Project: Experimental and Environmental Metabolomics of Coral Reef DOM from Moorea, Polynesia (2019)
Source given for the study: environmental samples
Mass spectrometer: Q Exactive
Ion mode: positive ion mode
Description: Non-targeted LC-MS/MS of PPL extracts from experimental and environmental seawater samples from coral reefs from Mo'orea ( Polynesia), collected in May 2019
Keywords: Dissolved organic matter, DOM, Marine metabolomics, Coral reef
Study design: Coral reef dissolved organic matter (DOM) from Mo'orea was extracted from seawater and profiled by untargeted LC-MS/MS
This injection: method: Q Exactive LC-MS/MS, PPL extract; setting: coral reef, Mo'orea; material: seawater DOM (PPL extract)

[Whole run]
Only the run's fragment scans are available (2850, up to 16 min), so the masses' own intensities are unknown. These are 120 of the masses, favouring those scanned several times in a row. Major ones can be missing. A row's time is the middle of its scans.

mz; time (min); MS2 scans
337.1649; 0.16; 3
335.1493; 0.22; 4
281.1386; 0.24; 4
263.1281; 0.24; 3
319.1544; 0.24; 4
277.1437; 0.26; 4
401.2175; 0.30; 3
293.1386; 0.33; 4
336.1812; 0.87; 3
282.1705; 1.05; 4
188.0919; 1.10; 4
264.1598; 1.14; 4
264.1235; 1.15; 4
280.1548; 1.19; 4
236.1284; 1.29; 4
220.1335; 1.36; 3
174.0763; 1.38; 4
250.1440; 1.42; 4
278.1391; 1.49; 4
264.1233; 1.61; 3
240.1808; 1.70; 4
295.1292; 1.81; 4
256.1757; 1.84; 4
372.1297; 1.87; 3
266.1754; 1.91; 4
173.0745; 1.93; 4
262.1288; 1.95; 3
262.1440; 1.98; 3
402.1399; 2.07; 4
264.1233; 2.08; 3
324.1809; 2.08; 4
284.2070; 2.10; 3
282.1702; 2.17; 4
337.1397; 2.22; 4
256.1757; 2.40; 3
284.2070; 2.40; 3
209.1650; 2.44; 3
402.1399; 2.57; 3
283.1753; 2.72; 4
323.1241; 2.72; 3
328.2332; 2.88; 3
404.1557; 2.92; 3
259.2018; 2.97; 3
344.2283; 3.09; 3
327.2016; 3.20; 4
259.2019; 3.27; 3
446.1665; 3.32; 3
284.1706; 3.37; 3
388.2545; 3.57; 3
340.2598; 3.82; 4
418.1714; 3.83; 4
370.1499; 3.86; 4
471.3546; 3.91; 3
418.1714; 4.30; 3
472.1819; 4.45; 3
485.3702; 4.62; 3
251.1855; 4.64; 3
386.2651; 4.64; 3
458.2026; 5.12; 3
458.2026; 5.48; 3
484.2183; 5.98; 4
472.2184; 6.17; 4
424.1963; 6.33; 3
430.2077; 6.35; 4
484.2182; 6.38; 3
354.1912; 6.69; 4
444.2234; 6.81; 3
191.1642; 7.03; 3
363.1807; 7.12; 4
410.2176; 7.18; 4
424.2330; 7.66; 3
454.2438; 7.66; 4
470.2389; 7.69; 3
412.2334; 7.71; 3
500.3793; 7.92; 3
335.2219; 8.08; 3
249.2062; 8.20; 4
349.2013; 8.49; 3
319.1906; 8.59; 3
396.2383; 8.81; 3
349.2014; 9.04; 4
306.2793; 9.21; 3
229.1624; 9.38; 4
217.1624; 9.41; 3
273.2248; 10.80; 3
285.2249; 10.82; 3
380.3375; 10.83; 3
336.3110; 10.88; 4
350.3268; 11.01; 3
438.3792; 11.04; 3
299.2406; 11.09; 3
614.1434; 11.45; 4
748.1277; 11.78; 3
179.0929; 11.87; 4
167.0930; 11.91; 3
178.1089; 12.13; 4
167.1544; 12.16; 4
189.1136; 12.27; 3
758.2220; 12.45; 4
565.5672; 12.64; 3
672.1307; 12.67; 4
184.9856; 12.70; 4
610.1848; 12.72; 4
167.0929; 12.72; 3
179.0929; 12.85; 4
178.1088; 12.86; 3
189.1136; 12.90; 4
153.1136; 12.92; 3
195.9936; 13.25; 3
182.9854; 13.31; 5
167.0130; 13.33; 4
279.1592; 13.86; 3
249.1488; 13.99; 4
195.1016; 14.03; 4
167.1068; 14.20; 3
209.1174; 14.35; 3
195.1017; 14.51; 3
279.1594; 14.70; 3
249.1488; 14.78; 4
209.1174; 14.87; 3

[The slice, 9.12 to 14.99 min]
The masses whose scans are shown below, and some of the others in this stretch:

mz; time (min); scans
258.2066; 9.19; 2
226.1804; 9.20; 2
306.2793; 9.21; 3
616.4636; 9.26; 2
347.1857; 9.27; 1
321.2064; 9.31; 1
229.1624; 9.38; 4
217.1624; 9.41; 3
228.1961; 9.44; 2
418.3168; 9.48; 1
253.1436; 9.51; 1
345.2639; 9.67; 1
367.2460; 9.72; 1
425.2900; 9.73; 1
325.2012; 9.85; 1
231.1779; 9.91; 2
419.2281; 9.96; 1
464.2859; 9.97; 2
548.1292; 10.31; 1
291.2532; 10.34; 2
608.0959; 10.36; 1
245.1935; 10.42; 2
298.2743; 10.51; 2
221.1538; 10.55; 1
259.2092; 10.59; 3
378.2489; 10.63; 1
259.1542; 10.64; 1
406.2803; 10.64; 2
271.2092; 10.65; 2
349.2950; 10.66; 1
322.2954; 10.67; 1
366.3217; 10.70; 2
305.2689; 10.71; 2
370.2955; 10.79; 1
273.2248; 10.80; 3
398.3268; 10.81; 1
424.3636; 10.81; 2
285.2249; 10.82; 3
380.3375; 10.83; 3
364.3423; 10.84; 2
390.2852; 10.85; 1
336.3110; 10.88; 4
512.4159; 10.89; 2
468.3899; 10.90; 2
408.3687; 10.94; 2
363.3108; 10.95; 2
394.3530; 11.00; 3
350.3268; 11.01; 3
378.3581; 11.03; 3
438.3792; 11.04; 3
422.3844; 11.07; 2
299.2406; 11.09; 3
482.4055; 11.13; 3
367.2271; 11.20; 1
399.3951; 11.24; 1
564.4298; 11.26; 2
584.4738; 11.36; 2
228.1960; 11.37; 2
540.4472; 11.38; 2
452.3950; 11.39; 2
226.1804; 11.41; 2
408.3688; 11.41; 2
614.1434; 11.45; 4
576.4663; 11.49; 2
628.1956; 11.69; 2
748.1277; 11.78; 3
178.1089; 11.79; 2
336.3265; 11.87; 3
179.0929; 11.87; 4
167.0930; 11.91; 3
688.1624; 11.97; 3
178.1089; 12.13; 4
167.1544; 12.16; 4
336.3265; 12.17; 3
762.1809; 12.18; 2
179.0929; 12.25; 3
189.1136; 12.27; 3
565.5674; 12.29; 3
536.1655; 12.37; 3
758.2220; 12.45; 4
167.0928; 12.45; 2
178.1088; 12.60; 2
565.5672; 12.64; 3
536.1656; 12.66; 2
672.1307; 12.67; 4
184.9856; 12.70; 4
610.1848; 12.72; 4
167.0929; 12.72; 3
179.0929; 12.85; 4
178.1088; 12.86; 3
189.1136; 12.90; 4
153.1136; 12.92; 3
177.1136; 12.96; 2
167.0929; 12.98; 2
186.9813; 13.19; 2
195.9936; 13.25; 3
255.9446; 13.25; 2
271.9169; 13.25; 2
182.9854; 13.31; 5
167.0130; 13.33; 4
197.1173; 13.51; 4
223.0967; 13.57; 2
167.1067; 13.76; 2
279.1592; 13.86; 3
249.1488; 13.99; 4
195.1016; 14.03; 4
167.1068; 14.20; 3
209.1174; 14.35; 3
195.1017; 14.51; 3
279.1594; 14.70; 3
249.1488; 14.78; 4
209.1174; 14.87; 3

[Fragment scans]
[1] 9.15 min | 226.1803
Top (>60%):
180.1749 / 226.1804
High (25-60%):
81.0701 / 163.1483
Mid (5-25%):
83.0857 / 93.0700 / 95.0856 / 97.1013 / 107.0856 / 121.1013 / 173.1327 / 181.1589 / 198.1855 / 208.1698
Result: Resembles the [M+H-H2O]+ spectrum of Brassylic acid (O=C(O)CCCCCCCCCCCC(=O)O, m/z 227.1642); the precursor differs by +HN -O. That gives C13H24NO2+. Suggests O replaced by NH (such as acid to amide). Treat the relationship as a lead only.
Peak assignments:
  226.1804: C13H24NO2+ precursor
  208.1698: C13H22NO+ loss of H2O
  181.1589: C12H21O+ loss of CH3NO
  180.1749: C12H22N+ loss of CH2O2
  173.1327: C13H17+ loss of 2 H2O + NH3
  163.1483: C12H19+ loss of CH5NO2
  121.1013: C9H13+ loss of C4H11NO2
  107.0856: C8H11+ loss of C5H13NO2
  97.1013: C7H13+ loss of C6H11NO2
  95.0856: C7H11+ loss of C6H13NO2
  93.0700: C7H9+ loss of C6H15NO2
  83.0857: C6H11+ loss of C7H13NO2
  81.0701: C6H9+ loss of C7H15NO2

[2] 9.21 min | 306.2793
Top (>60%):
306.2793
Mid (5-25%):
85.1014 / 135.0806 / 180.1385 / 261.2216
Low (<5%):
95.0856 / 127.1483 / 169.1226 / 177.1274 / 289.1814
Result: C20H36NO+; most likely C20H35NO as [M+H]+. No structure assigned. Class: Benzene and substituted derivatives.
Peak assignments:
  306.2793: C20H36NO+ precursor
  261.2216: C18H29O+ loss of C2H7N
  180.1385: C11H18NO+ loss of C9H18
  177.1274: C12H17O+ loss of C8H19N
  135.0806: C9H11O+ loss of C11H25N
  127.1483: C9H19+ loss of C11H17NO
  95.0856: C7H11+
  85.1014: C6H13+

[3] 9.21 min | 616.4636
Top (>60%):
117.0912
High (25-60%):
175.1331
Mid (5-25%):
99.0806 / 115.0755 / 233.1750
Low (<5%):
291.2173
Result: PPG (10), CC(O)COC(C)COC(C)COC(C)COC(C)COC(C)COC(C)COC(C)COC(C)COC(C)CO or a close isomer (C30H62O11, [M+NH4]+). Class: Organooxygen compounds.
Possible structures for C30H62O11 [M+NH4]+ (probability):
  PPG (10), CC(O)COC(C)COC(C)COC(C)COC(C)COC(C)COC(C)COC(C)COC(C)COC(C)CO, p=0.47
  CC(O)COC(C)COC(C)COC(C)COC(C)COCC(C)OCC(C)OCC(C)OCC(C)OCC(C)O, p=0.10
  not listed, p=0.43
Peak assignments:
  291.2173: C15H31O5+
  233.1750: C12H25O4+
  175.1331: C9H19O3+
  117.0912: C6H13O2+
  115.0755: C6H11O2+
  99.0806: C6H11O+

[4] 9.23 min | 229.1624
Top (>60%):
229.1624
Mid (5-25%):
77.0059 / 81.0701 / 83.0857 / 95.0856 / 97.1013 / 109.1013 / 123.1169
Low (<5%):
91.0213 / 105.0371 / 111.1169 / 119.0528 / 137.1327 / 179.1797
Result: C13H25OS+; most likely C13H24OS as [M+H]+. No structure assigned.
Peak assignments:
  229.1624: C13H25OS+ precursor
  179.1797: C13H23+ loss of H2OS
  137.1327: C10H17+ loss of C3H8OS
  123.1169: C9H15+ loss of C4H10OS
  119.0528: C5H11OS+ loss of C8H14
  111.1169: C8H15+ loss of C5H10OS
  109.1013: C8H13+ loss of C5H12OS
  105.0371: C4H9OS+ loss of C9H16
  97.1013: C7H13+ loss of C6H12OS
  95.0856: C7H11+ loss of C6H14OS
  91.0213: C3H7OS+ loss of C10H18
  83.0857: C6H11+ loss of C7H14OS
  81.0701: C6H9+ loss of C7H16OS
  77.0059: C2H5OS+ loss of C11H20

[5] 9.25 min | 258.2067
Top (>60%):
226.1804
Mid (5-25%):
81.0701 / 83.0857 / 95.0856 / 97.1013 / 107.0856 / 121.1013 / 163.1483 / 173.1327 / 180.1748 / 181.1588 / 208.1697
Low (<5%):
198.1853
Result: Composition C14H28NO3+; not identified further. Class: Fatty Acyls.
Peak assignments:
  226.1804: C13H24NO2+ loss of CH4O
  208.1697: C13H22NO+
  198.1853: C12H24NO+ loss of C2H4O2
  181.1588: C12H21O+ loss of C2H7NO2
  180.1748: C12H22N+ loss of C2H6O3
  173.1327: C13H17+
  163.1483: C12H19+
  121.1013: C9H13+
  107.0856: C8H11+
  97.1013: C7H13+ loss of C7H15NO3
  95.0856: C7H11+ loss of C7H17NO3
  83.0857: C6H11+ loss of C8H17NO3
  81.0701: C6H9+ loss of C8H19NO3

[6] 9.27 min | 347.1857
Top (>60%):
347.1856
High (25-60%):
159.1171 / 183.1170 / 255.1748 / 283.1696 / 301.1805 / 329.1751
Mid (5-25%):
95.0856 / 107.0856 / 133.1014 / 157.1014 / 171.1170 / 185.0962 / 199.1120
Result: Composition C20H27O5+; not identified further.
Peak assignments:
  347.1856: C20H27O5+ precursor
  329.1751: C20H25O4+ loss of H2O
  301.1805: C19H25O3+ loss of CH2O2
  283.1696: C19H23O2+ loss of CH2O2 + H2O
  255.1748: C18H23O+ loss of C2H4O4
  199.1120: C14H15O+ loss of C6H12O4
  185.0962: C13H13O+ loss of C7H14O4
  183.1170: C14H15+ loss of C6H12O5
  171.1170: C13H15+ loss of C7H12O5
  159.1171: C12H15+ loss of C8H12O5
  157.1014: C12H13+ loss of C8H14O5
  133.1014: C10H13+
  107.0856: C8H11+
  95.0856: C7H11+

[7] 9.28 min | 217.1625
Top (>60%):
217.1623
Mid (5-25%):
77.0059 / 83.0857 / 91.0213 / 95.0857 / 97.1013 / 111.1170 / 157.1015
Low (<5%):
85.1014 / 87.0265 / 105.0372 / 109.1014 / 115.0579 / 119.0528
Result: C12H25OS+; most likely C12H24OS as [M+H]+. No structure assigned.
Peak assignments:
  217.1623: C12H25OS+ precursor
  119.0528: C5H11OS+ loss of C7H14
  115.0579: C6H11S+ loss of C6H14O
  111.1170: C8H15+ loss of C4H10OS
  109.1014: C8H13+
  105.0372: C4H9OS+ loss of C8H16
  97.1013: C7H13+ loss of C5H12OS
  95.0857: C7H11+
  91.0213: C3H7OS+ loss of C9H18
  87.0265: C4H7S+ loss of C8H18O
  85.1014: C6H13+ loss of C6H12OS
  83.0857: C6H11+ loss of C6H14OS
  77.0059: C2H5OS+ loss of C10H20

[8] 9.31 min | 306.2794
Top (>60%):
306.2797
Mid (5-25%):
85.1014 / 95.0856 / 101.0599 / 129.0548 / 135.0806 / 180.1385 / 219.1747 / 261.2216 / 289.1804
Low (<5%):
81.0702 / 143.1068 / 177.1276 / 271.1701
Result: Composition C20H36NO+; not identified further.
Peak assignments:
  306.2797: C20H36NO+ precursor
  261.2216: C18H29O+ loss of C2H7N
  219.1747: C15H23O+ loss of C5H13N
  180.1385: C11H18NO+ loss of C9H18
  177.1276: C12H17O+ loss of C8H19N
  135.0806: C9H11O+ loss of C11H25N
  95.0856: C7H11+
  85.1014: C6H13+
  81.0702: C6H9+

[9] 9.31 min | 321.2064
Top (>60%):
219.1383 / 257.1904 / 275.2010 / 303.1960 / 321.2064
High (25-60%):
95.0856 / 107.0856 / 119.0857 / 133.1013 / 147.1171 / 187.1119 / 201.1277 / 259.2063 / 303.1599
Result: Composition C19H29O4+; not identified further.
Peak assignments:
  321.2064: C19H29O4+ precursor
  303.1960: C19H27O3+ loss of H2O
  275.2010: C18H27O2+ loss of CH2O2
  259.2063: C18H27O+ loss of CH2O3
  257.1904: C18H25O+ loss of CH2O2 + H2O
  219.1383: C14H19O2+ loss of C5H10O2
  201.1277: C14H17O+ loss of C5H12O3
  187.1119: C13H15O+ loss of C6H14O3
  147.1171: C11H15+ loss of C8H14O4
  133.1013: C10H13+ loss of C9H16O4
  119.0857: C9H11+
  107.0856: C8H11+
  95.0856: C7H11+

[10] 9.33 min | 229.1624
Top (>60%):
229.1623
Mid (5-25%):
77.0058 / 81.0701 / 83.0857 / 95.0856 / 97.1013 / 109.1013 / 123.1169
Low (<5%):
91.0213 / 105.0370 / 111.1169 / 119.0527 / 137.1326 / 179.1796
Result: Composition C13H25OS+; not identified further.
Peak assignments:
  229.1623: C13H25OS+ precursor
  179.1796: C13H23+ loss of H2OS
  137.1326: C10H17+ loss of C3H8OS
  123.1169: C9H15+ loss of C4H10OS
  119.0527: C5H11OS+ loss of C8H14
  111.1169: C8H15+ loss of C5H10OS
  109.1013: C8H13+ loss of C5H12OS
  105.0370: C4H9OS+ loss of C9H16
  97.1013: C7H13+ loss of C6H12OS
  95.0856: C7H11+ loss of C6H14OS
  91.0213: C3H7OS+ loss of C10H18
  83.0857: C6H11+ loss of C7H14OS
  81.0701: C6H9+ loss of C7H16OS
  77.0058: C2H5OS+ loss of C11H20

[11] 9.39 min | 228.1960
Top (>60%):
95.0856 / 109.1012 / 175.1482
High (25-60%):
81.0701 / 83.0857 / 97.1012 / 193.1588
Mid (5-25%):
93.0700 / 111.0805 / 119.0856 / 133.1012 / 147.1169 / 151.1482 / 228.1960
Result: Composition C13H26NO2+; not identified further. Class: Fatty Acyls.
Peak assignments:
  228.1960: C13H26NO2+ precursor
  193.1588: C13H21O+ loss of H2O + NH3
  175.1482: C13H19+ loss of 2 H2O + NH3
  151.1482: C11H19+ loss of C2H7NO2
  147.1169: C11H15+
  133.1012: C10H13+
  119.0856: C9H11+
  111.0805: C7H11O+ loss of C6H15NO
  109.1012: C8H13+ loss of C5H13NO2
  97.1012: C7H13+ loss of C6H13NO2
  95.0856: C7H11+ loss of C6H15NO2
  93.0700: C7H9+
  83.0857: C6H11+ loss of C7H15NO2
  81.0701: C6H9+ loss of C7H17NO2

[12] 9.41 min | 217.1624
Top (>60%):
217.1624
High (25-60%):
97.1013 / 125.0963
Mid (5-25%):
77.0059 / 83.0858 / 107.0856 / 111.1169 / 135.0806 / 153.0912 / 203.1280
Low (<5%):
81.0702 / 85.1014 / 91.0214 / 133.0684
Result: C12H25OS+; most likely C12H24OS as [M+H]+. No structure assigned.
Peak assignments:
  217.1624: C12H25OS+ precursor
  133.0684: C6H13OS+ loss of C6H12
  125.0963: C8H13O+
  111.1169: C8H15+ loss of C4H10OS
  107.0856: C8H11+
  97.1013: C7H13+ loss of C5H12OS
  91.0214: C3H7OS+ loss of C9H18
  85.1014: C6H13+ loss of C6H12OS
  83.0858: C6H11+ loss of C6H14OS
  81.0702: C6H9+
  77.0059: C2H5OS+ loss of C10H20

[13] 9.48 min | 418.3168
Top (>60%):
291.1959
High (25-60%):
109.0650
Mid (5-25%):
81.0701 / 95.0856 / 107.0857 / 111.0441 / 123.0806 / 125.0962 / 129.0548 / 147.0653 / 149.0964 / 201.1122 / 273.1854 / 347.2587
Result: C22H44NO6+; most likely C22H40O6 as [M+NH4]+. No structure assigned. This scan alone may not settle the call.
Peak assignments:
  347.2587: C22H35O3+
  201.1122: C10H17O4+
  149.0964: C10H13O+
  147.0653: C6H11O4+
  129.0548: C6H9O3+
  125.0962: C8H13O+
  123.0806: C8H11O+
  111.0441: C6H7O2+
  109.0650: C7H9O+
  107.0857: C8H11+
  95.0856: C7H11+
  81.0701: C6H9+

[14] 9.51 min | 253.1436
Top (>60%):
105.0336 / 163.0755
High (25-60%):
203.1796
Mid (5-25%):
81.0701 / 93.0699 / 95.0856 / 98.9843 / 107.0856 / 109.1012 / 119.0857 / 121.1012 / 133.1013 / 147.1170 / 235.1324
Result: C14H21O4+; most likely C14H20O4 as [M+H]+. No structure assigned. Class: Benzene and substituted derivatives.
Possible structures for C14H20O4 [M+H]+ (probability):
  1-(1-methoxypropan-2-yloxy)propan-2-yl benzoate, COCC(C)OCC(C)OC(=O)c1ccccc1, p=0.09
  3-(3-methoxypropoxy)propyl benzoate, COCCCOCCCOC(=O)c1ccccc1, p=0.07
  2-(2-methoxypropoxy)propyl benzoate, COC(C)COC(C)COC(=O)c1ccccc1, p=0.05
  not listed, p=0.79
Peak assignments:
  235.1324: C14H19O3+ loss of H2O
  163.0755: C10H11O2+ loss of C4H10O2
  147.1170: C11H15+ loss of C3H6O4
  133.1013: C10H13+ loss of C4H8O4
  121.1012: C9H13+ loss of C5H8O4
  119.0857: C9H11+ loss of C5H10O4
  109.1012: C8H13+ loss of C6H8O4
  107.0856: C8H11+ loss of C6H10O4
  105.0336: C7H5O+ loss of C7H16O3
  95.0856: C7H11+ loss of C7H10O4
  93.0699: C7H9+ loss of C7H12O4
  81.0701: C6H9+ loss of C8H12O4

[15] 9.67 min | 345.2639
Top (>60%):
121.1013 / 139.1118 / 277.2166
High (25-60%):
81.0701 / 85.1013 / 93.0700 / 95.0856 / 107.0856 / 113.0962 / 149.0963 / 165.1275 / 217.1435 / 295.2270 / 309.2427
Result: A weak lead: FA 18:1;O3 methyl ester, C19H36O5, [M+H]+.
Peak assignments:
  309.2427: C19H33O3+ loss of 2 H2O
  295.2270: C18H31O3+
  277.2166: C18H29O2+
  217.1435: C11H21O4+ loss of C8H16O
  165.1275: C11H17O+
  149.0963: C10H13O+
  139.1118: C9H15O+
  121.1013: C9H13+
  113.0962: C7H13O+
  107.0856: C8H11+
  95.0856: C7H11+
  93.0700: C7H9+
  85.1013: C6H13+
  81.0701: C6H9+

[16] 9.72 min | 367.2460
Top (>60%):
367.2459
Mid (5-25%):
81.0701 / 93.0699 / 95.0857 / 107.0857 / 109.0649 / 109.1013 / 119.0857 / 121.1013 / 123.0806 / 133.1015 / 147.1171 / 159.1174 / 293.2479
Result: Appears at about the same time as scan 15, and the two masses fit one molecule, C19H36O5, as [M+H]+ there and [M+Na]+ here. That would make the ion C19H36NaO5+.
Peak assignments:
  367.2459: C19H36NaO5+ precursor
  293.2479: C19H33O2+
  159.1174: C12H15+
  147.1171: C11H15+
  133.1015: C10H13+
  123.0806: C8H11O+
  121.1013: C9H13+
  119.0857: C9H11+
  109.1013: C8H13+
  109.0649: C7H9O+
  107.0857: C8H11+
  95.0857: C7H11+
  93.0699: C7H9+
  81.0701: C6H9+

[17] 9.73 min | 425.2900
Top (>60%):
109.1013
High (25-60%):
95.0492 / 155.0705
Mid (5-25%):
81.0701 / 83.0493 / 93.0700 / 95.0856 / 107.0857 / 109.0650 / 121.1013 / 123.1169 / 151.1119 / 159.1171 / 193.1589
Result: Composition C24H41O6+; not identified further.
Peak assignments:
  193.1589: C13H21O+
  159.1171: C12H15+
  155.0705: C8H11O3+
  151.1119: C10H15O+
  123.1169: C9H15+
  121.1013: C9H13+
  109.1013: C8H13+
  109.0650: C7H9O+
  107.0857: C8H11+
  95.0856: C7H11+
  95.0492: C6H7O+
  93.0700: C7H9+
  83.0493: C5H7O+
  81.0701: C6H9+

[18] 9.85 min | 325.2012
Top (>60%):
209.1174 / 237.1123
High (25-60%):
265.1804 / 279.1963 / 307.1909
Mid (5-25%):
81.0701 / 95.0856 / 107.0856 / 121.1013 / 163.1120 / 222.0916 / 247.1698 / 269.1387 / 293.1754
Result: Composition C18H29O5+; not identified further.
Peak assignments:
  307.1909: C18H27O4+ loss of H2O
  293.1754: C17H25O4+ loss of CH4O
  279.1963: C17H27O3+ loss of CH2O2
  269.1387: C14H21O5+ loss of C4H8
  265.1804: C16H25O3+ loss of C2H4O2
  247.1698: C16H23O2+ loss of C2H6O3
  237.1123: C13H17O4+ loss of C5H12O
  209.1174: C12H17O3+ loss of C6H12O2
  163.1120: C11H15O+ loss of C7H14O4
  121.1013: C9H13+
  107.0856: C8H11+
  95.0856: C7H11+
  81.0701: C6H9+

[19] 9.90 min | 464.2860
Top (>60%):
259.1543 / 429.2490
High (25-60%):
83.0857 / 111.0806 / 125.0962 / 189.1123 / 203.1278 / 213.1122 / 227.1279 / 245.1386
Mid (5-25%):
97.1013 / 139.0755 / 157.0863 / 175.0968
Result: C22H42NO9+; most likely C22H38O9 as [M+NH4]+. No structure assigned.
Possible structures for C22H38O9 [M+NH4]+ (probability):
  COC(=O)CCCCCCCC(=O)OCC(O)COC(=O)CCCCCCCC(=O)O (in silico), p=0.05
  COC(=O)CCCCCCCC(=O)OC(CO)COC(=O)CCCCCCCC(=O)O (in silico), p=0.04
  COC(=O)CCCCCCCC(=O)OCC(CO)OC(=O)CCCCCCCC(=O)O (in silico), p=0.04
  not listed, p=0.87
Peak assignments:
  429.2490: C22H37O8+ loss of H2O + NH3
  259.1543: C13H23O5+
  245.1386: C12H21O5+
  227.1279: C12H19O4+
  213.1122: C11H17O4+
  203.1278: C10H19O4+
  189.1123: C9H17O4+
  175.0968: C8H15O4+
  157.0863: C8H13O3+
  139.0755: C8H11O2+
  125.0962: C8H13O+
  111.0806: C7H11O+
  97.1013: C7H13+
  83.0857: C6H11+

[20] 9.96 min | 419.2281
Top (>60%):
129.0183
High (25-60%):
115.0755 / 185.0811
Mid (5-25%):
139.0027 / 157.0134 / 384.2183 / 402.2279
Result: C20H35O9+; most likely C20H34O9 as [M+H]+. No structure assigned. Class: Carboxylic acids and derivatives.
Possible structures for C20H34O9 [M+H]+ (probability):
  CCCCOC(=O)COC(=O)CC(O)(CC(=O)OCCCC)C(=O)OCCCC, p=0.09
  CCCCOC(=O)COC(=O)C(O)(CC(=O)OCCCC)CC(=O)OCCCC, p=0.07
  not listed, p=0.84
Peak assignments:
  185.0811: C9H13O4+
  157.0134: C6H5O5+
  129.0183: C5H5O4+
  115.0755: C6H11O2+

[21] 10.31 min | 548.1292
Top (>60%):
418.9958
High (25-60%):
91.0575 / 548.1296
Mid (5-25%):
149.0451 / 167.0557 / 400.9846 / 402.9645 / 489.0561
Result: Neutral losses: C3H9N to 489.0561. Fragments with one fitting formula: 149.0451 C5H9O5+.

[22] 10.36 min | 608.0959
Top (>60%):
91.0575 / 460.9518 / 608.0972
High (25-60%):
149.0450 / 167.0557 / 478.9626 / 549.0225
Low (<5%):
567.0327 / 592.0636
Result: Neutral losses: C3H9N to 549.0225. Fragments with one fitting formula: 149.0450 C5H9O5+.

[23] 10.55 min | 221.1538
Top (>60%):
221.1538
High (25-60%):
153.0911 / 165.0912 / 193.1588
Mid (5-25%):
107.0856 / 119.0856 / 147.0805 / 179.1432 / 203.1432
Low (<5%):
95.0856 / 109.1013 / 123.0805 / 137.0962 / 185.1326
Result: Composition C14H21O2+; not identified further.
Peak assignments:
  221.1538: C14H21O2+ precursor
  203.1432: C14H19O+ loss of H2O
  193.1588: C13H21O+ loss of CO
  185.1326: C14H17+ loss of 2 H2O
  179.1432: C12H19O+ loss of C2H2O
  165.0912: C10H13O2+ loss of C4H8
  153.0911: C9H13O2+ loss of C5H8
  147.0805: C10H11O+ loss of C4H10O
  137.0962: C9H13O+ loss of C5H8O
  123.0805: C8H11O+ loss of C6H10O
  119.0856: C9H11+ loss of C5H10O2
  109.1013: C8H13+ loss of C6H8O2
  107.0856: C8H11+ loss of C6H10O2
  95.0856: C7H11+ loss of C7H10O2

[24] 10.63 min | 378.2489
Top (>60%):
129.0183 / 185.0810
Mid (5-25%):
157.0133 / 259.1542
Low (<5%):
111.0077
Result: [M+NH4]+ of Tributyl citrate (C18H32O7); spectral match. CCCCOC(=O)CC(O)(CC(=O)OCCCC)C(=O)OCCCC.
Peak assignments:
  259.1542: C13H23O5+ loss of C5H13NO2
  185.0810: C9H13O4+
  157.0133: C6H5O5+
  129.0183: C5H5O4+
  111.0077: C5H3O3+

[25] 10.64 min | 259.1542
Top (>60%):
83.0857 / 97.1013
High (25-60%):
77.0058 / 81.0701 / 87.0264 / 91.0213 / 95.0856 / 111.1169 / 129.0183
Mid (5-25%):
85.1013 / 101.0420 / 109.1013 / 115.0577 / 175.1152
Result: C13H23O5+; most likely C13H22O5 as [M+H]+. No structure assigned.
Peak assignments:
  129.0183: C5H5O4+ loss of C8H18O
  111.1169: C8H15+ loss of C5H8O5
  109.1013: C8H13+ loss of C5H10O5
  97.1013: C7H13+ loss of C6H10O5
  95.0856: C7H11+ loss of C6H12O5
  85.1013: C6H13+ loss of C7H10O5
  83.0857: C6H11+ loss of C7H12O5
  81.0701: C6H9+ loss of C7H14O5

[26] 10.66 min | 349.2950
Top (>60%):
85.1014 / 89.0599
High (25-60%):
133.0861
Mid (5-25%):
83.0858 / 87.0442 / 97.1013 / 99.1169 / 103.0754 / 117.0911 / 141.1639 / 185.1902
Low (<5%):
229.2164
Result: Composition C19H41O5+; not identified further. Class: Organooxygen compounds.
Peak assignments:
  229.2164: C14H29O2+ loss of C5H12O3
  185.1902: C12H25O+ loss of C7H16O4
  141.1639: C10H21+
  117.0911: C6H13O2+
  103.0754: C5H11O2+
  99.1169: C7H15+
  97.1013: C7H13+
  87.0442: C4H7O2+
  85.1014: C6H13+
  83.0858: C6H11+

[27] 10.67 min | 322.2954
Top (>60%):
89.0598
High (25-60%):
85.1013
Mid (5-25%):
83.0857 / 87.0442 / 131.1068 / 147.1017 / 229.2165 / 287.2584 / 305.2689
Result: C17H40NO4+; most likely C17H36O4 as [M+NH4]+. No structure assigned.
Possible structures for C17H36O4 [M+NH4]+ (probability):
  CCCCCCCCCCOCCOCCOCC(C)O (in silico), p=0.16
  not listed, p=0.84
Peak assignments:
  305.2689: C17H37O4+ loss of NH3
  287.2584: C17H35O3+ loss of H2O + NH3
  229.2165: C14H29O2+
  147.1017: C7H15O3+
  131.1068: C7H15O2+
  87.0442: C4H7O2+
  85.1013: C6H13+
  83.0857: C6H11+

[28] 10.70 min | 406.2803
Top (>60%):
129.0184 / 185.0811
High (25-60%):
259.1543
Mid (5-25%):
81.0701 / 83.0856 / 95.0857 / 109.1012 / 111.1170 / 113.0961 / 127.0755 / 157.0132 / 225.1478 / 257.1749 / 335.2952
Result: C20H40NO7+; most likely C20H36O7 as [M+NH4]+. No structure assigned. Class: Carboxylic acids and derivatives.
Possible structures for C20H36O7 [M+NH4]+ (probability):
  CCCCCCOC(=O)C(O)(CC(=O)OCCCC)CC(=O)OCCCC, p=0.28
  CCCCCCOC(=O)CC(O)(CC(=O)OCCCC)C(=O)OCCCC (in silico), p=0.15
  tributyl 2-ethoxypropane-1,2,3-tricarboxylate, CCCCOC(=O)CC(CC(=O)OCCCC)(OCC)C(=O)OCCCC, p=0.04
  not listed, p=0.53
Peak assignments:
  259.1543: C13H23O5+ loss of C7H17NO2
  257.1749: C14H25O4+ loss of C6H15NO3
  185.0811: C9H13O4+
  157.0132: C6H5O5+
  129.0184: C5H5O4+
  127.0755: C7H11O2+
  113.0961: C7H13O+
  111.1170: C8H15+
  109.1012: C8H13+
  95.0857: C7H11+
  83.0856: C6H11+
  81.0701: C6H9+

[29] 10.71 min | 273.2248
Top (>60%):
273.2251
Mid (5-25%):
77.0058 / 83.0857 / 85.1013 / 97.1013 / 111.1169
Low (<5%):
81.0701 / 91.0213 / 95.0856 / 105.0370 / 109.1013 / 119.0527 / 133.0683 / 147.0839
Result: C16H33OS+; most likely C16H32OS as [M+H]+. No structure assigned.
Peak assignments:
  273.2251: C16H33OS+ precursor
  147.0839: C7H15OS+ loss of C9H18
  133.0683: C6H13OS+ loss of C10H20
  119.0527: C5H11OS+ loss of C11H22
  111.1169: C8H15+ loss of C8H18OS
  109.1013: C8H13+
  105.0370: C4H9OS+ loss of C12H24
  97.1013: C7H13+ loss of C9H20OS
  95.0856: C7H11+
  91.0213: C3H7OS+ loss of C13H26
  85.1013: C6H13+ loss of C10H20OS
  83.0857: C6H11+ loss of C10H22OS
  81.0701: C6H9+
  77.0058: C2H5OS+ loss of C14H28

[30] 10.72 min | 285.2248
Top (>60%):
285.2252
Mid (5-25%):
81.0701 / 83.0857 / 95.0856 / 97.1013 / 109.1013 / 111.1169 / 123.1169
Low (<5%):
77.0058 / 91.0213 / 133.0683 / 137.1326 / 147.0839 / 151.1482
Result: C17H33OS+; most likely C17H32OS as [M+H]+. No structure assigned.
Peak assignments:
  285.2252: C17H33OS+ precursor
  151.1482: C11H19+ loss of C6H14OS
  147.0839: C7H15OS+ loss of C10H18
  137.1326: C10H17+ loss of C7H16OS
  133.0683: C6H13OS+ loss of C11H20
  123.1169: C9H15+ loss of C8H18OS
  111.1169: C8H15+ loss of C9H18OS
  109.1013: C8H13+ loss of C9H20OS
  97.1013: C7H13+ loss of C10H20OS
  95.0856: C7H11+ loss of C10H22OS
  91.0213: C3H7OS+ loss of C14H26
  83.0857: C6H11+
  81.0701: C6H9+
  77.0058: C2H5OS+

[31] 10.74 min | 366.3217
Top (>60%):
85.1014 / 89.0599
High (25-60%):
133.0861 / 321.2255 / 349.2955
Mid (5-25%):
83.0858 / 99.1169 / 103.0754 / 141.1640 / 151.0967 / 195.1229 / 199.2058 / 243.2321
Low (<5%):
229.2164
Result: C19H44NO5+; most likely C19H40O5 as [M+NH4]+. No structure assigned. Class: Organooxygen compounds.
Peak assignments:
  349.2955: C19H41O5+ loss of NH3
  199.2058: C13H27O+
  195.1229: C8H19O5+ loss of C11H25N
  151.0967: C6H15O4+
  141.1640: C10H21+
  103.0754: C5H11O2+
  99.1169: C7H15+
  85.1014: C6H13+
  83.0858: C6H11+

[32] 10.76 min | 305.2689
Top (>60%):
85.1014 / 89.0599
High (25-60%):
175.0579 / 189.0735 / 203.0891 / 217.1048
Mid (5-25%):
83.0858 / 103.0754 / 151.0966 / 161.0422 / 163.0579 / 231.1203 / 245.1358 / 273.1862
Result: Appears at about the same time as scan 27, and together they fit one molecule, C17H36O4, as [M+NH4]+ there and [M+H]+ here. That would make the ion C17H37O4+.
Peak assignments:
  151.0966: C6H15O4+ loss of C11H22
  103.0754: C5H11O2+
  85.1014: C6H13+
  83.0858: C6H11+

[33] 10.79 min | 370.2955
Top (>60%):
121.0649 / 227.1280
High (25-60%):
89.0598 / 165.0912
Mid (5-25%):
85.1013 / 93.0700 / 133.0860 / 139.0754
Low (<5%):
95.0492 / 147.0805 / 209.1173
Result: C21H40NO4+; most likely C21H36O4 as [M+NH4]+. No structure assigned.
Possible structures for C21H36O4 [M+NH4]+ (probability):
  CCCCCCC(C)(C)c1ccc(OCCOCCOCCO)cc1, p=0.29
  not listed, p=0.71
Peak assignments:
  227.1280: C12H19O4+ loss of C9H21N
  165.0912: C10H13O2+
  147.0805: C10H11O+
  139.0754: C8H11O2+
  121.0649: C8H9O+
  95.0492: C6H7O+
  93.0700: C7H9+
  85.1013: C6H13+

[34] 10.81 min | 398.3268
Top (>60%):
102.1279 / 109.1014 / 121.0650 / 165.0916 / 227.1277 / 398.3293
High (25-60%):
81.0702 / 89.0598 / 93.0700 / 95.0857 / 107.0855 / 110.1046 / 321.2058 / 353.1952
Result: Composition C23H44NO4+; not identified further.
Peak assignments:
  398.3293: C23H44NO4+ precursor
  227.1277: C12H19O4+ loss of C11H25N
  165.0916: C10H13O2+
  121.0650: C8H9O+
  109.1014: C8H13+
  107.0855: C8H11+
  95.0857: C7H11+
  93.0700: C7H9+
  81.0702: C6H9+

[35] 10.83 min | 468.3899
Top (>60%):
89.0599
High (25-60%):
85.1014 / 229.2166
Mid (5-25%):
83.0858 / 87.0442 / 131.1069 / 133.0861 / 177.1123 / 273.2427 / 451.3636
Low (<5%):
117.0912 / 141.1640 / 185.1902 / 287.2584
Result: C24H54NO7+; most likely C24H50O7 as [M+NH4]+. No structure assigned. Class: Organooxygen compounds.
Peak assignments:
  451.3636: C24H51O7+ loss of NH3
  229.2166: C14H29O2+
  185.1902: C12H25O+
  141.1640: C10H21+
  131.1069: C7H15O2+
  117.0912: C6H13O2+
  87.0442: C4H7O2+
  85.1014: C6H13+
  83.0858: C6H11+

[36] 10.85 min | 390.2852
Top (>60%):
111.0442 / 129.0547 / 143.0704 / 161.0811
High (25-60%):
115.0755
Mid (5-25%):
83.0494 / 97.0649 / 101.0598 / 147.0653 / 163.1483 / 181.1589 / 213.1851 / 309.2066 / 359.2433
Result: Composition C20H40NO6+; not identified further.
Peak assignments:
  359.2433: C19H35O6+ loss of CH5N
  309.2066: C18H29O4+
  213.1851: C13H25O2+ loss of C7H15NO4
  181.1589: C12H21O+
  163.1483: C12H19+
  161.0811: C7H13O4+
  147.0653: C6H11O4+
  143.0704: C7H11O3+
  129.0547: C6H9O3+
  115.0755: C6H11O2+
  111.0442: C6H7O2+
  101.0598: C5H9O2+
  97.0649: C6H9O+
  83.0494: C5H7O+

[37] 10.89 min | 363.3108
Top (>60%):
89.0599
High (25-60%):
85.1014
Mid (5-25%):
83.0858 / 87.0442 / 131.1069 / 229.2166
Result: C20H43O5+; most likely C20H42O5 as [M+H]+. No structure assigned. Class: Organooxygen compounds.
Peak assignments:
  229.2166: C14H29O2+ loss of C6H14O3
  131.1069: C7H15O2+
  87.0442: C4H7O2+
  85.1014: C6H13+
  83.0858: C6H11+

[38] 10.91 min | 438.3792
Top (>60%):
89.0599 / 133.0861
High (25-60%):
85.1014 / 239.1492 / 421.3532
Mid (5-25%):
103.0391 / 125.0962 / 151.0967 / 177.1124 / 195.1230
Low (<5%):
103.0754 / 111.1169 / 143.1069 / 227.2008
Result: C23H52NO6+; most likely C23H48O6 as [M+NH4]+. No structure assigned. Class: Organooxygen compounds.
Peak assignments:
  421.3532: C23H49O6+ loss of NH3
  239.1492: C10H23O6+ loss of C13H29N
  227.2008: C14H27O2+
  195.1230: C8H19O5+
  151.0967: C6H15O4+
  143.1069: C8H15O2+
  125.0962: C8H13O+
  111.1169: C8H15+
  103.0754: C5H11O2+
  103.0391: C4H7O3+
  85.1014: C6H13+

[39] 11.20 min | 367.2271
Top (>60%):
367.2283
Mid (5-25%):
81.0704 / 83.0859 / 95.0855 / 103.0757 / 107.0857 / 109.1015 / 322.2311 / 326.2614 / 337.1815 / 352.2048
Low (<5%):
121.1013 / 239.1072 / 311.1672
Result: Ion formula probably C24H31O3+.
Peak assignments:
  367.2283: C24H31O3+ precursor
  239.1072: C16H15O2+ loss of C8H16O
  121.1013: C9H13+
  109.1015: C8H13+
  107.0857: C8H11+
  103.0757: C5H11O2+
  95.0855: C7H11+
  83.0859: C6H11+
  81.0704: C6H9+

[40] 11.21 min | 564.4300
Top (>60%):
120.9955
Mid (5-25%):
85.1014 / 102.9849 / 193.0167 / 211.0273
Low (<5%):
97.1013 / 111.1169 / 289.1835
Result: C30H62NO6S+; most likely C30H58O6S as [M+NH4]+. No structure assigned.
Possible structures for C30H58O6S [M+NH4]+ (probability):
  Propanoic acid, 3,3'-sulfonylbis-, didodecyl ester, CCCCCCCCCCCCOC(=O)CCS(=O)(=O)CCC(=O)OCCCCCCCCCCCC, p=0.46
  not listed, p=0.54
Peak assignments:
  289.1835: C15H29O3S+
  211.0273: C6H11O6S+
  193.0167: C6H9O5S+
  120.9955: C3H5O3S+
  111.1169: C8H15+
  102.9849: C3H3O2S+
  97.1013: C7H13+
  85.1014: C6H13+

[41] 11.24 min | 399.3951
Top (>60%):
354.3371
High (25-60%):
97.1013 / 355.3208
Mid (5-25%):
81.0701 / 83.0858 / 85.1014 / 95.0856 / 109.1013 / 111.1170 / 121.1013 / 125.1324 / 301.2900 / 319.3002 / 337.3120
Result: Neutral losses: C2H7N to 354.3371. Fragments with one fitting formula: 125.1324 C9H17+, 121.1013 C9H13+, 111.1170 C8H15+, 109.1013 C8H13+, 97.1013 C7H13+, 95.0856 C7H11+, 85.1014 C6H13+, 83.0858 C6H11+, 81.0701 C6H9+.

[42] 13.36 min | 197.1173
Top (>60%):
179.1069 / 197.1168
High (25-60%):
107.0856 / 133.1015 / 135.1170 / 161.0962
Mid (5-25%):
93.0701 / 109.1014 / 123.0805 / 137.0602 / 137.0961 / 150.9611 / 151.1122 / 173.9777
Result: [M+H]+ of C11H16O3; best candidate, uncertain: Loliolide, CC1(C)CC(O)CC2(C)OC(=O)C=C12. Class: Benzofurans.
Possible structures for C11H16O3 [M+H]+ (probability):
  Loliolide, CC1(C)CC(O)CC2(C)OC(=O)C=C12, p=0.53
  not listed, p=0.47
Peak assignments:
  197.1168: C11H17O3+ precursor
  179.1069: C11H15O2+ loss of H2O
  161.0962: C11H13O+ loss of 2 H2O
  151.1122: C10H15O+ loss of CH2O2
  137.0961: C9H13O+ loss of C2H4O2
  137.0602: C8H9O2+ loss of C3H8O
  135.1170: C10H15+ loss of CH2O3
  133.1015: C10H13+ loss of CH2O2 + H2O
  123.0805: C8H11O+ loss of C3H6O2
  109.1014: C8H13+ loss of C3H4O3
  107.0856: C8H11+ loss of C3H6O3
  93.0701: C7H9+ loss of C4H8O3

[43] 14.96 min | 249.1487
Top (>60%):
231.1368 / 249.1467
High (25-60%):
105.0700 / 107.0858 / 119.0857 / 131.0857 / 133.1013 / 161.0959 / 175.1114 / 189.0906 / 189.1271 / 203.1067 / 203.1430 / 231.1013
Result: Neutral losses: CH2O2 to 203.1430, C2H6O to 203.1067, C2H4O2 to 189.1271. Fragments with one fitting formula: 161.0959 C11H13O+, 133.1013 C10H13+, 131.0857 C10H11+, 119.0857 C9H11+, 107.0858 C8H11+, 105.0700 C8H9+.

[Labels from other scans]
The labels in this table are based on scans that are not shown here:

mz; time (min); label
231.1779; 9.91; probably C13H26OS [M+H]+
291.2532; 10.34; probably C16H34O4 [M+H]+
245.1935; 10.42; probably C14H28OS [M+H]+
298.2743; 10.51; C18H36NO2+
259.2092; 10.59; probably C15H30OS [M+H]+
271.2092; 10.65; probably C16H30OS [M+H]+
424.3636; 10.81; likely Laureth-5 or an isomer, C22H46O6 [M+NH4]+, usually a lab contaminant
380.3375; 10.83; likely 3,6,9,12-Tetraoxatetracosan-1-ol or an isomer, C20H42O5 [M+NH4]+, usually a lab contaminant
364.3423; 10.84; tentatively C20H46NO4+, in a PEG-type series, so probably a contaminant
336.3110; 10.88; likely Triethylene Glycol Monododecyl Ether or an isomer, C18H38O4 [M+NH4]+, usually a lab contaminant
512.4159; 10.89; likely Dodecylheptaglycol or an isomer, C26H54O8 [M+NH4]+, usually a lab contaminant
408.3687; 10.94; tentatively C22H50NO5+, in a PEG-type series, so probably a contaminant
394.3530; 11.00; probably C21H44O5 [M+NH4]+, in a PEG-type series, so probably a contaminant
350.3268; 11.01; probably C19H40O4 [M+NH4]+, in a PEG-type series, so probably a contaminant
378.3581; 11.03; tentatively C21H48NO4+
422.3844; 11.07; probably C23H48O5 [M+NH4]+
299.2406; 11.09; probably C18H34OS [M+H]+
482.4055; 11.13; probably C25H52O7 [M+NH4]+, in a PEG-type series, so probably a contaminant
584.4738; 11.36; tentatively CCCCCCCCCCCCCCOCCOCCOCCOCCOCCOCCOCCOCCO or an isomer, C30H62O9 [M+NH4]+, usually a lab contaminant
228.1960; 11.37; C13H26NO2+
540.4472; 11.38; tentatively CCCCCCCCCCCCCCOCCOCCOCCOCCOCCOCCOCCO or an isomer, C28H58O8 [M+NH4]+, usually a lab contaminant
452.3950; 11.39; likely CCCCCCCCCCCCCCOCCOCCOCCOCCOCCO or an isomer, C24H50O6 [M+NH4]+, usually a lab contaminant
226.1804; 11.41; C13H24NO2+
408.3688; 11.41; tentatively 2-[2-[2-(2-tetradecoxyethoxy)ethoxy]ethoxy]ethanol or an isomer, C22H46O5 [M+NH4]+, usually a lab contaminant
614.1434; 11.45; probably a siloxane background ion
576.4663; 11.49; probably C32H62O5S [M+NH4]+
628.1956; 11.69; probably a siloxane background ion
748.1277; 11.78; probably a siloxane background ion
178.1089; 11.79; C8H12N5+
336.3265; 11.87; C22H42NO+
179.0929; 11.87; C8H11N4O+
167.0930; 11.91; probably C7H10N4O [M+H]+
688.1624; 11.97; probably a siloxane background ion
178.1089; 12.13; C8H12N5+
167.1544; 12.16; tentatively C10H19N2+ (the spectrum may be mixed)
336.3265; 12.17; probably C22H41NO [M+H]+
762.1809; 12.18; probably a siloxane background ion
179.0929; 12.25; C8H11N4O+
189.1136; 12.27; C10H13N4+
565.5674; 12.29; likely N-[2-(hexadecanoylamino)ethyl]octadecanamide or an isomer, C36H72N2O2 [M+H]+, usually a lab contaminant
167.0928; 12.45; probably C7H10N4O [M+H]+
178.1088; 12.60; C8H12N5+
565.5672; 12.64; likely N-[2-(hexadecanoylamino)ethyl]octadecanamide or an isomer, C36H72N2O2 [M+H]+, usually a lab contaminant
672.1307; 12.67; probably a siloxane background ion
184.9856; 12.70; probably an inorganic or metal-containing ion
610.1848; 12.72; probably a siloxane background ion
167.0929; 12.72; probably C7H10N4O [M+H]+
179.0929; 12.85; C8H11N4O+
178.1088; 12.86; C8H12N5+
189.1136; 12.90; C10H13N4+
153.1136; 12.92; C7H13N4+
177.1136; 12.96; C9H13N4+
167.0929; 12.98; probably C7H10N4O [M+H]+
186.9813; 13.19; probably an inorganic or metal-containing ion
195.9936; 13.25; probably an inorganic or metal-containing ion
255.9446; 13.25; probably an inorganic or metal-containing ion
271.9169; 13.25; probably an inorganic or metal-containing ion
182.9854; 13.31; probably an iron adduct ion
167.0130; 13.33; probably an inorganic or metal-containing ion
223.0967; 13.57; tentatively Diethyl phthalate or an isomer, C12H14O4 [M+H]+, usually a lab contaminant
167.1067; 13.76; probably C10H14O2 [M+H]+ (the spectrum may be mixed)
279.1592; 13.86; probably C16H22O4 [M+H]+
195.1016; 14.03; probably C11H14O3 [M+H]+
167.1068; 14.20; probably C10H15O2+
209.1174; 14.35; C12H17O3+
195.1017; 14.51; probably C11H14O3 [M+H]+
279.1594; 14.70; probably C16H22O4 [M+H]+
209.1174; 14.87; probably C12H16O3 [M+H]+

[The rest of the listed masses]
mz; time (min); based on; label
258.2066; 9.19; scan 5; C14H28NO3+
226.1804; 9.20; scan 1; C13H24NO2+
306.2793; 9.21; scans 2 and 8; probably C20H35NO [M+H]+
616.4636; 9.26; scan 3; PPG (10) or an isomer, C30H62O11 [M+NH4]+, usually a lab contaminant
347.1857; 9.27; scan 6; C20H27O5+
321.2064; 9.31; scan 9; C19H29O4+
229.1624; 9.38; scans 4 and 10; probably C13H24OS [M+H]+
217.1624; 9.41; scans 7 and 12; probably C12H24OS [M+H]+
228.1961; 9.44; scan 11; C13H26NO2+
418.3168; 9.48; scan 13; probably C22H40O6 [M+NH4]+
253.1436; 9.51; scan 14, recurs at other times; probably C14H20O4 [M+H]+ (perhaps background, or a peak's tail)
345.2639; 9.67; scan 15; tentatively FA 18:1;O3 methyl ester, C19H36O5 [M+H]+
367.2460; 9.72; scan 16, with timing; probably [M+Na]+ of the molecule that gives 345.2639 (tentatively FA 18:1;O3 methyl ester)
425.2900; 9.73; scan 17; C24H41O6+
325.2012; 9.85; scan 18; C18H29O5+
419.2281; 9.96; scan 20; probably C20H34O9 [M+H]+
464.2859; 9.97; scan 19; probably C22H38O9 [M+NH4]+
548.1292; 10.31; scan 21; no label
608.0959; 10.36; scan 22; no label
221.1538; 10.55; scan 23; C14H21O2+
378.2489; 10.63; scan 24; putatively Tributyl citrate, C18H32O7 [M+NH4]+, usually a lab contaminant
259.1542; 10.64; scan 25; probably C13H22O5 [M+H]+
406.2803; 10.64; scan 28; probably C20H36O7 [M+NH4]+
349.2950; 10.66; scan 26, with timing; probably [M+H]+ of the molecule that gives 366.3217 (C19H40O5), in a PEG-type series, so probably a contaminant
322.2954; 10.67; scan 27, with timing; probably [M+NH4]+ of the molecule that gives 305.2689 (C17H36O4)
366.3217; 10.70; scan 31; probably C19H40O5 [M+NH4]+, in a PEG-type series, so probably a contaminant
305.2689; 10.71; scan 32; probably C17H36O4 [M+H]+
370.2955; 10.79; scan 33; probably C21H36O4 [M+NH4]+
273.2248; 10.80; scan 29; probably C16H32OS [M+H]+
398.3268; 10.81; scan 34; C23H44NO4+
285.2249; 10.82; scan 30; probably C17H32OS [M+H]+
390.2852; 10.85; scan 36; C20H40NO6+
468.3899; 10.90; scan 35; probably C24H50O7 [M+NH4]+, in a PEG-type series, so probably a contaminant
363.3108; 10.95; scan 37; probably C20H42O5 [M+H]+
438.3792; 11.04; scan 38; probably C23H48O6 [M+NH4]+, in a PEG-type series, so probably a contaminant
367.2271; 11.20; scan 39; tentatively C24H31O3+
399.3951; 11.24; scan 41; no label
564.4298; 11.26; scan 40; probably C30H58O6S [M+NH4]+
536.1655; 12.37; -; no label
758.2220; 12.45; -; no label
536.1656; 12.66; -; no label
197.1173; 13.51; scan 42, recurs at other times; tentatively Loliolide, C11H16O3 [M+H]+ (perhaps background, or a peak's tail)
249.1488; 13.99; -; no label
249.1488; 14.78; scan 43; no label

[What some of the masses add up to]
- At 9.67 min, 2 masses probably come from one molecule, tentatively FA 18:1;O3 methyl ester (C19H36O5): 345.2639 [M+H]+ and 367.2460 [M+Na]+.
- At 10.70 min, 2 masses probably come from one molecule, C19H40O5, in a PEG-type series, so probably a contaminant: 366.3217 [M+NH4]+ and 349.2950 [M+H]+.
- At 10.71 min, 2 masses probably come from one molecule, C17H36O4: 305.2689 [M+H]+ and 322.2954 [M+NH4]+.